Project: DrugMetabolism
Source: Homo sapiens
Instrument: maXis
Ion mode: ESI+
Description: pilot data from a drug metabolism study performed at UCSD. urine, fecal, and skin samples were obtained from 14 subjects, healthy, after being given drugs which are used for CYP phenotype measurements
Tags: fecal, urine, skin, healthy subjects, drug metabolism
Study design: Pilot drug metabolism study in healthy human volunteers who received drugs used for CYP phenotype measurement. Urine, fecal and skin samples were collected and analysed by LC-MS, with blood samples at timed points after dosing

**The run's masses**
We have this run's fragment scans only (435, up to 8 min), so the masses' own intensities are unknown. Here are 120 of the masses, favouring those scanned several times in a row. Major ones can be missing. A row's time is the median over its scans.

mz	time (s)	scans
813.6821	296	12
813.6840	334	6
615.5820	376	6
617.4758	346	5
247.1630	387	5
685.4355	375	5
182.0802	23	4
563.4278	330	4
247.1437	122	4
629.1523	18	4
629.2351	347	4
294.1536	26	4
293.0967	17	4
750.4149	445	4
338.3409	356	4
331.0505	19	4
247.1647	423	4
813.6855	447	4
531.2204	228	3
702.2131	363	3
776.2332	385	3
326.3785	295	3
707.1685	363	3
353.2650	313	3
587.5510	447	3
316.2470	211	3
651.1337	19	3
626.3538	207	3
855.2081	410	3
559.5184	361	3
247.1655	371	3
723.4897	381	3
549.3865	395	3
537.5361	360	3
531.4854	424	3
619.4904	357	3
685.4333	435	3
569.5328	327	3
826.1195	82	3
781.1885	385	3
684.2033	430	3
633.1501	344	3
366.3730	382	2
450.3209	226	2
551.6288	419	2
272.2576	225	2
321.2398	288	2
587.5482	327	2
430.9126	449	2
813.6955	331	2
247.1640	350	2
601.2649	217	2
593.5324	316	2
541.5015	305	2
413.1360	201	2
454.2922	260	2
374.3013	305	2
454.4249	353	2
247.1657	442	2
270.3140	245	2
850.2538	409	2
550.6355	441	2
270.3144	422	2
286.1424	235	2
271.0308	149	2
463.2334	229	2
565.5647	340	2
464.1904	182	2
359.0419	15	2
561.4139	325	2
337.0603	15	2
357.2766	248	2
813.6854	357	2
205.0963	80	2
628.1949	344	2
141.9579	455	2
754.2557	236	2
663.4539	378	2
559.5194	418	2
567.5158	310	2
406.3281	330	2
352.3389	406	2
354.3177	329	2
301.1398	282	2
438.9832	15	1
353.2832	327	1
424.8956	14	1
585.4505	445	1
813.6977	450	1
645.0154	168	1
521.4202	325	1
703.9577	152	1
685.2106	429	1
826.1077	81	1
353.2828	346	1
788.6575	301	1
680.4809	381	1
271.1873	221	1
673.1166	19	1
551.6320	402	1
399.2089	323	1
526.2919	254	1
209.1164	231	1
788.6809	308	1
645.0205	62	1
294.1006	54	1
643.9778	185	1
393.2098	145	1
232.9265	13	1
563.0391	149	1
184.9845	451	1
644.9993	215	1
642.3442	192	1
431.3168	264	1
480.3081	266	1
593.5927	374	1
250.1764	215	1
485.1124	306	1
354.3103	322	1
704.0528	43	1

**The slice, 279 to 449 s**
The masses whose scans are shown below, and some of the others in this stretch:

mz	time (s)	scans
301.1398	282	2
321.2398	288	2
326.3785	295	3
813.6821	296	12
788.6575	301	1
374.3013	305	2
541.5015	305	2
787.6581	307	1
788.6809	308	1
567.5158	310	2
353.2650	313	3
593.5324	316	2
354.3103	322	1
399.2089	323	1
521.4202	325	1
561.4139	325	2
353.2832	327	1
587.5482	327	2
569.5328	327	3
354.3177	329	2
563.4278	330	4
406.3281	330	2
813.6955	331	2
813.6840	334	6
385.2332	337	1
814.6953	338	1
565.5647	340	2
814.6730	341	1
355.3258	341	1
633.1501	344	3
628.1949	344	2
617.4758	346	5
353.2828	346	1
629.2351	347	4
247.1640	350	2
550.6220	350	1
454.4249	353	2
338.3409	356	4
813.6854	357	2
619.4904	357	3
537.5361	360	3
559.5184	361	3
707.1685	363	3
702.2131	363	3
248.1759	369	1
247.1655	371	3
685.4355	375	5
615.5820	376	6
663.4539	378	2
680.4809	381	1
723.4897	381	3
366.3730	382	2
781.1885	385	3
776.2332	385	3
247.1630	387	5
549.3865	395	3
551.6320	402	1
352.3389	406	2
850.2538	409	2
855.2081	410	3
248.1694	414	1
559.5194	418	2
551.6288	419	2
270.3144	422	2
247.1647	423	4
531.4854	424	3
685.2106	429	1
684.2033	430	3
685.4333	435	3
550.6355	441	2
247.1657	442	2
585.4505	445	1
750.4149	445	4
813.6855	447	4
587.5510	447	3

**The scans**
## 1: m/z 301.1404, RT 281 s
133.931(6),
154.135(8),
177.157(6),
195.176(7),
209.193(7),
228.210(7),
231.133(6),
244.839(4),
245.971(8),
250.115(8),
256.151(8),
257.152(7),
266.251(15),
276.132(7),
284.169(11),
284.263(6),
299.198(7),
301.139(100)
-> Ion formula probably C16H22NaO4+. This scan alone may not settle the call.

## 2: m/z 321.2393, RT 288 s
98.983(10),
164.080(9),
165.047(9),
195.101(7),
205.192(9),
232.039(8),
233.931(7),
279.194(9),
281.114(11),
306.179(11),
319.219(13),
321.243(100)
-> Ion formula probably C20H33O3+. This scan alone may not settle the call.

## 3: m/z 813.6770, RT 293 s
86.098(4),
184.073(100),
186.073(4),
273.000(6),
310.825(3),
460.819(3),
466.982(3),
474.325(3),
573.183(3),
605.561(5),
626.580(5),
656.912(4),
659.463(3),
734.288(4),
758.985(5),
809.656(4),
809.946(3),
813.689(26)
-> Ion formula probably C47H94N2O6P+.

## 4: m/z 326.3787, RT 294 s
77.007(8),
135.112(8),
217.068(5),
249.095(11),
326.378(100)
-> Ion formula probably C22H48N+.

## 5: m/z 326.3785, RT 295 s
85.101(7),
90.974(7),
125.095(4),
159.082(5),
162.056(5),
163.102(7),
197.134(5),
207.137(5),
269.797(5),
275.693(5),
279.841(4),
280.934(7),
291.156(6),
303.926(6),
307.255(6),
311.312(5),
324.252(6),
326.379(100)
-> Ion formula probably C22H48N+. This scan alone may not settle the call.

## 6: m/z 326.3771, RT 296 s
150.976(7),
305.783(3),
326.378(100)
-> Ion formula probably C22H48N+. This scan alone may not settle the call.

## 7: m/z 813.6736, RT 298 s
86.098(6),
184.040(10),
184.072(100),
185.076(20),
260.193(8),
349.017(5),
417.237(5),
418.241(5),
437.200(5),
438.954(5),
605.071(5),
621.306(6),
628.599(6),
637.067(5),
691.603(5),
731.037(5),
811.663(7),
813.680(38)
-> Probably SM 42:3;O2, C47H91N2O6P, as [M+H]+. The selected precursor is its M+2 isotope peak.

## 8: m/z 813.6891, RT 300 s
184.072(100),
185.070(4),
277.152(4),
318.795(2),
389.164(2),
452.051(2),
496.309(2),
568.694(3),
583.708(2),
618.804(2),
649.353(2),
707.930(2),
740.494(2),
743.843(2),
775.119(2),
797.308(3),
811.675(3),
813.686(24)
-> Likely formula C47H93N2O6P ([M+H]+, ion C47H94N2O6P+). Class: Sphingolipids. This scan alone may not settle the call.
Fragment ions:
m/z 184.072 C5H15NO4P+
m/z 813.686 C47H94N2O6P+ (precursor)

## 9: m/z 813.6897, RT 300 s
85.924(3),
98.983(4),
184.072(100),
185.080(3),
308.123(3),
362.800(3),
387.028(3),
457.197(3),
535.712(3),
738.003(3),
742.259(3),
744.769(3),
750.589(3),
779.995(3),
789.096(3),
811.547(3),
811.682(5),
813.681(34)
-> Probably SM 42:2;O2, C47H93N2O6P, as [M+H]+.
Fragment ions:
m/z 184.072 C5H15NO4P+
m/z 813.681 C47H94N2O6P+ (precursor)

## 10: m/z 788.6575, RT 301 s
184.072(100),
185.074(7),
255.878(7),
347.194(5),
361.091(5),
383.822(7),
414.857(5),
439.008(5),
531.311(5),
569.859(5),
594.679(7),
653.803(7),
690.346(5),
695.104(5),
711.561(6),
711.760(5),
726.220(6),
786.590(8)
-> Probably PC O-37:1, C45H90NO7P, as [M+H]+. This scan alone may not settle the call.
Fragment ions:
m/z 184.072 C5H15NO4P+
m/z 711.561 C42H80O6P+

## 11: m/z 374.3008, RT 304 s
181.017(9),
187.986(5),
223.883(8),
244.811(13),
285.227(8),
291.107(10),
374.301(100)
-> Ion formula probably C22H41NNaO2+. This ion alone may not settle the call.

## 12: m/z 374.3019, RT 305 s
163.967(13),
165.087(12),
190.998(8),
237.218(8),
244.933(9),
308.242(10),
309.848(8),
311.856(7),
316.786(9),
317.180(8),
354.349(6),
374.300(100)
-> Ion formula C22H41NNaO2+; adduct and structure open. This ion alone may not settle the call.

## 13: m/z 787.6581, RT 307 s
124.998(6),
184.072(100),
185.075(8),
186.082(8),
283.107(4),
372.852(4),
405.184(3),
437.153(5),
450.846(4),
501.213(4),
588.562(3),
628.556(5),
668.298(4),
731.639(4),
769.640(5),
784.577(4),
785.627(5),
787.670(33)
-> Tentatively the lipid SM 40:2;O2 (C45H89N2O6P, [M+H]+). The selected precursor is its M+2 isotope peak.

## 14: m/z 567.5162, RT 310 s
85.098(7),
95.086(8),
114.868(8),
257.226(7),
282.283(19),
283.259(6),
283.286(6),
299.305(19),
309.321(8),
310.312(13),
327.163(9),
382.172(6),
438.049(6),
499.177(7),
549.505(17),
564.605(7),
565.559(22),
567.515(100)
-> Losses from the precursor: H2O to 549.505. By mass alone: 95.086 C7H11+.

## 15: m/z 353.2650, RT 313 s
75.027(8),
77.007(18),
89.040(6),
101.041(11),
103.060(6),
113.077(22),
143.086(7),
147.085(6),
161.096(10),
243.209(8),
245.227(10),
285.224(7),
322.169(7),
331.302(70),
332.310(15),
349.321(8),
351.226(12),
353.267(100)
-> Ion formula probably C19H38NaO4+. This ion alone may not settle the call. Much of the strong signal is not assigned to this ion.

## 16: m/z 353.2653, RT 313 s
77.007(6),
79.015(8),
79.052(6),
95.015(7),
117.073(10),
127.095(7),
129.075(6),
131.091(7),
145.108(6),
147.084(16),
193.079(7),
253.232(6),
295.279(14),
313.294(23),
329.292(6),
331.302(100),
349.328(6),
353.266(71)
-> Ion formula probably C19H38NaO4+. This ion alone may not settle the call. Much of the strong signal is not assigned to this ion.

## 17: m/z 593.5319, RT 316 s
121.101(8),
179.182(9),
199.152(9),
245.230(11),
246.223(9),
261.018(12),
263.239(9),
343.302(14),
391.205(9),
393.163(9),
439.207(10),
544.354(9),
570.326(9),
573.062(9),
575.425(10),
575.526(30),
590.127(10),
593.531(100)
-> By mass alone: 121.101 C9H13+.

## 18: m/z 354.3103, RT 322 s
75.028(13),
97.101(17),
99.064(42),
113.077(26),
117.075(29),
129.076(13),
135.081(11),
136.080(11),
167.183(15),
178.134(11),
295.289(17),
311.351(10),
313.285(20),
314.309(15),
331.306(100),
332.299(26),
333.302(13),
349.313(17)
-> Ion formula probably C23H41NNa+. This ion alone may not settle the call. Much of the strong signal is not assigned to this ion.

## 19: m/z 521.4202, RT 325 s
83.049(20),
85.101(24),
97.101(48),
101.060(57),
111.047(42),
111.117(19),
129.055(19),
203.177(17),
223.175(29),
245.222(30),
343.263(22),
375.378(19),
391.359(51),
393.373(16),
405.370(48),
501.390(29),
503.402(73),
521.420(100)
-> Ion formula probably C32H57O5+.
Fragment ions:
m/z 83.049 C5H7O+
m/z 85.101 C6H13+
m/z 97.101 C7H13+
m/z 101.060 C5H9O2+
m/z 111.117 C8H15+
m/z 129.055 C6H9O3+
m/z 203.177 C15H23+
m/z 391.359 C26H47O2+
m/z 393.373 C26H49O2+
m/z 405.370 C27H49O2+
m/z 503.402 C32H55O4+ (H2O lost)
m/z 521.420 C32H57O5+ (precursor)

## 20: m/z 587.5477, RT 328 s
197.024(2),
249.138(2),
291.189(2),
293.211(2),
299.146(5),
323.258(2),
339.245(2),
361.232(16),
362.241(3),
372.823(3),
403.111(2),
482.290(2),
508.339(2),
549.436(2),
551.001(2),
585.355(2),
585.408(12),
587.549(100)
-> Ion formula C36H72N2NaO2+; adduct and structure open. This ion alone may not settle the call.

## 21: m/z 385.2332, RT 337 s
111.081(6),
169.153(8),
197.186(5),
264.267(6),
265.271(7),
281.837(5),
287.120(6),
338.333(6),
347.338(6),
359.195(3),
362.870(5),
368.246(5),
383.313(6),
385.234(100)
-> Ion formula C22H34NaO4+; adduct and structure open. This ion alone may not settle the call.

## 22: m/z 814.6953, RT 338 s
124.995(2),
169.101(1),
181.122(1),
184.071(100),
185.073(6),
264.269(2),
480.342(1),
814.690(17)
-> Tentatively the lipid SM 42:2;O2 (C47H93N2O6P, [M+H]+). The selected precursor is its M+1 isotope peak.

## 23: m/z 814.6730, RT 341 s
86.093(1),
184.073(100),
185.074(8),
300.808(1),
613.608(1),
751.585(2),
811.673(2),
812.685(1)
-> Ion formula probably C46H93N3O6P+. This scan alone may not settle the call.

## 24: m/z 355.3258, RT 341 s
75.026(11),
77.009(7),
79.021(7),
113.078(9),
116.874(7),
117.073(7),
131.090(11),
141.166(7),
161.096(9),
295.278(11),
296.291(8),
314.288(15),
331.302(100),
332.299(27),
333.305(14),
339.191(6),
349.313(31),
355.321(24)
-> Unknown.

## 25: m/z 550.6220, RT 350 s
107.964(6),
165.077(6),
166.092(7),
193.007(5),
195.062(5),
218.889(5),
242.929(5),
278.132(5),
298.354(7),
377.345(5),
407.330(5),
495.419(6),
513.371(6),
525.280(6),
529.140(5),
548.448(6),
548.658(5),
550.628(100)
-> Ion formula probably C38H80N+. This scan alone may not settle the call.

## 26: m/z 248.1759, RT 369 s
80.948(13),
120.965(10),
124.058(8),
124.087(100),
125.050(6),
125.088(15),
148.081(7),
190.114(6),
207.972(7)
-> Tentative formulas, best first: C14H22N3O+, score 0.10.

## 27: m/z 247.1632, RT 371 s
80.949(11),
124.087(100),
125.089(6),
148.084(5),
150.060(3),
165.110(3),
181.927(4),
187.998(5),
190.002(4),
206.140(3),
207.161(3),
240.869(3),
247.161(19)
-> Possibly a dimer of the ion at 124.087. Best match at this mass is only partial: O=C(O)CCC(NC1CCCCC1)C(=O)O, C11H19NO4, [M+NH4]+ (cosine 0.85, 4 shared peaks).

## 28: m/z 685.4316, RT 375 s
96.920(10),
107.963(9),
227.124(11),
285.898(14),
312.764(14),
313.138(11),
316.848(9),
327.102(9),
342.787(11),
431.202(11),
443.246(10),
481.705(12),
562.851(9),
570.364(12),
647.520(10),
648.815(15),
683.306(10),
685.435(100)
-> Ion formula probably C42H63NaO4P+. This ion alone may not settle the call.

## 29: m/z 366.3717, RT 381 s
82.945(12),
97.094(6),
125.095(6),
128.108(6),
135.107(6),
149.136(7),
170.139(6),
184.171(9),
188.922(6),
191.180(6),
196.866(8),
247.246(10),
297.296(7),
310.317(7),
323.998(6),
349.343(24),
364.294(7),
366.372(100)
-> Tentatively the lipid FA 24:1 amide (C24H47NO, [M+H]+).

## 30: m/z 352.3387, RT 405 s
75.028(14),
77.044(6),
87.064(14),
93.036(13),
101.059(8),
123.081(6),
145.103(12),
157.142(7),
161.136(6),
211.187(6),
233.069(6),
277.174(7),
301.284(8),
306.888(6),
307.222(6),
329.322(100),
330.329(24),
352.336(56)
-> By mass alone: 157.142 C7H17N4+.

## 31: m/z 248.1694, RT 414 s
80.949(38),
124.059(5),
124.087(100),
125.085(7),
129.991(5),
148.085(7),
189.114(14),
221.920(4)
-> Ion formula probably C12H19N6+. The selected precursor is its M+1 isotope peak.

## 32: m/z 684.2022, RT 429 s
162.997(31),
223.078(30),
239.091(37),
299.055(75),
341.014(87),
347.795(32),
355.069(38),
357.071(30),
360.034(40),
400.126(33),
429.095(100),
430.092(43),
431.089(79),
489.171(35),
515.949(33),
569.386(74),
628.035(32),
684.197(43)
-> Reads as siloxane background ion. This scan alone may not settle the call.

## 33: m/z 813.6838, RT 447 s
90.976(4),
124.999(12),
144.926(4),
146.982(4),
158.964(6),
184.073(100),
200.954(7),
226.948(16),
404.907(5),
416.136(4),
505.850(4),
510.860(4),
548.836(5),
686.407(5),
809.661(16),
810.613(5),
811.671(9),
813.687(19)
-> Probably SM 42:2;O2, C47H93N2O6P, as [M+H]+.
Fragment ions:
m/z 146.982 C4H4O4P+
m/z 813.687 C47H94N2O6P+ (precursor)

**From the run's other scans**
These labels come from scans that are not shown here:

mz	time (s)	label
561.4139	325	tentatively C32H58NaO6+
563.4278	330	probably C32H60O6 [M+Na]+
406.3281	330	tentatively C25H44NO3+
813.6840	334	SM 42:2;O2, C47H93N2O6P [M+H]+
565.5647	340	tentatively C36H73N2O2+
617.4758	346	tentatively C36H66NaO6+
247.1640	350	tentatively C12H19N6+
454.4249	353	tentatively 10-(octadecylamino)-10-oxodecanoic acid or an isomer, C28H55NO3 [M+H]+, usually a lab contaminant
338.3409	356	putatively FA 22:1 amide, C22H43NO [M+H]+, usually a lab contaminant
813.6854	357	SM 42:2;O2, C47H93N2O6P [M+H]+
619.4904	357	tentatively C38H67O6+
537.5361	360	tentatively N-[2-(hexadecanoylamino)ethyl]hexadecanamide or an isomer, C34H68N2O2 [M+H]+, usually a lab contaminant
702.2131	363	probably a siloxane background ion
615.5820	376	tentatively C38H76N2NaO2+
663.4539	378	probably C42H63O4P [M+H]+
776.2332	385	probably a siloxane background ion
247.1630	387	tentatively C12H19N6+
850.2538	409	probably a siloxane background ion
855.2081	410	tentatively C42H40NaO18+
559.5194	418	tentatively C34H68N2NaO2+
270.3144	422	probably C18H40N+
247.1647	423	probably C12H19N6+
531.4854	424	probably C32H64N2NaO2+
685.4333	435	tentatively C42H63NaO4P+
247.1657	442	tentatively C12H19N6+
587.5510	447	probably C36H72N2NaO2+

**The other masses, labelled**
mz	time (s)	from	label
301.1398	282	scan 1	tentatively C16H22NaO4+
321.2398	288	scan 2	tentatively C20H33O3+
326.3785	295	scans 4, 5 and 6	tentatively C22H48N+
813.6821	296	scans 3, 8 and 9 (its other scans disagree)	likely SM 42:2;O2, C47H93N2O6P [M+H]+
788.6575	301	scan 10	likely PC O-37:1, C45H90NO7P [M+H]+
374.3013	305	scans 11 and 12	tentatively C22H41NNaO2+
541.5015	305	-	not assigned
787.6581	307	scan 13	perhaps an isotope peak of C45H90N2O6P+
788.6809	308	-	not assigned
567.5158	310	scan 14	not assigned
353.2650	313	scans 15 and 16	tentatively C19H38NaO4+ (the spectrum may be mixed)
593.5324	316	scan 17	not assigned
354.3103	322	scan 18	tentatively C23H41NNa+ (the spectrum may be mixed)
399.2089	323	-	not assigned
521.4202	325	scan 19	tentatively C32H57O5+
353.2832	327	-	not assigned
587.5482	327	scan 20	probably C36H72N2NaO2+
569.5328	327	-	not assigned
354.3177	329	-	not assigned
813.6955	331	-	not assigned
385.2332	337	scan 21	probably C22H34NaO4+
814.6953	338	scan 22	perhaps an isotope peak of C47H94N2O6P+
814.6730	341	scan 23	tentatively C46H93N3O6P+
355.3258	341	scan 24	not assigned
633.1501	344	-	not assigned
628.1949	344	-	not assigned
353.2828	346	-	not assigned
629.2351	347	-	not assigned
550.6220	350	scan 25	tentatively C38H80N+
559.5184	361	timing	probably [M+Na]+ of the molecule that gives 537.5361 (tentatively N-[2-(hexadecanoylamino)ethyl]hexadecanamide or an isomer), usually a lab contaminant
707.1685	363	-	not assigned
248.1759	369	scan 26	not assigned
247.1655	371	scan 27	not assigned
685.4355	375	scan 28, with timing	probably [M+Na]+ of the molecule that gives 663.4539 (C42H63O4P)
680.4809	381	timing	probably [M+NH4]+ of the molecule that gives 663.4539 (C42H63O4P)
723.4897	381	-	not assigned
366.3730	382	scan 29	tentatively FA 24:1 amide, C24H47NO [M+H]+, usually a lab contaminant
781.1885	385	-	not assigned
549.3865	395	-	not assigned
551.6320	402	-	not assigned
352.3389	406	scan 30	not assigned
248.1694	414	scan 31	perhaps an isotope peak of C12H19N6+
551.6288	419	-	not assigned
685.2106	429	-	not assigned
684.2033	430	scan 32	probably a siloxane background ion
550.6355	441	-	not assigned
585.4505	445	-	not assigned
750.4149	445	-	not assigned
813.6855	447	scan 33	likely SM 42:2;O2, C47H93N2O6P [M+H]+

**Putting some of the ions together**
- At 360 s, 2 masses probably come from one molecule, tentatively N-[2-(hexadecanoylamino)ethyl]hexadecanamide or an isomer (C34H68N2O2), usually a lab contaminant: 537.5361 [M+H]+ and 559.5184 [M+Na]+.
- At 378 s, 3 masses probably come from one molecule, C42H63O4P: 663.4539 [M+H]+, 685.4355 [M+Na]+ and 680.4809 [M+NH4]+.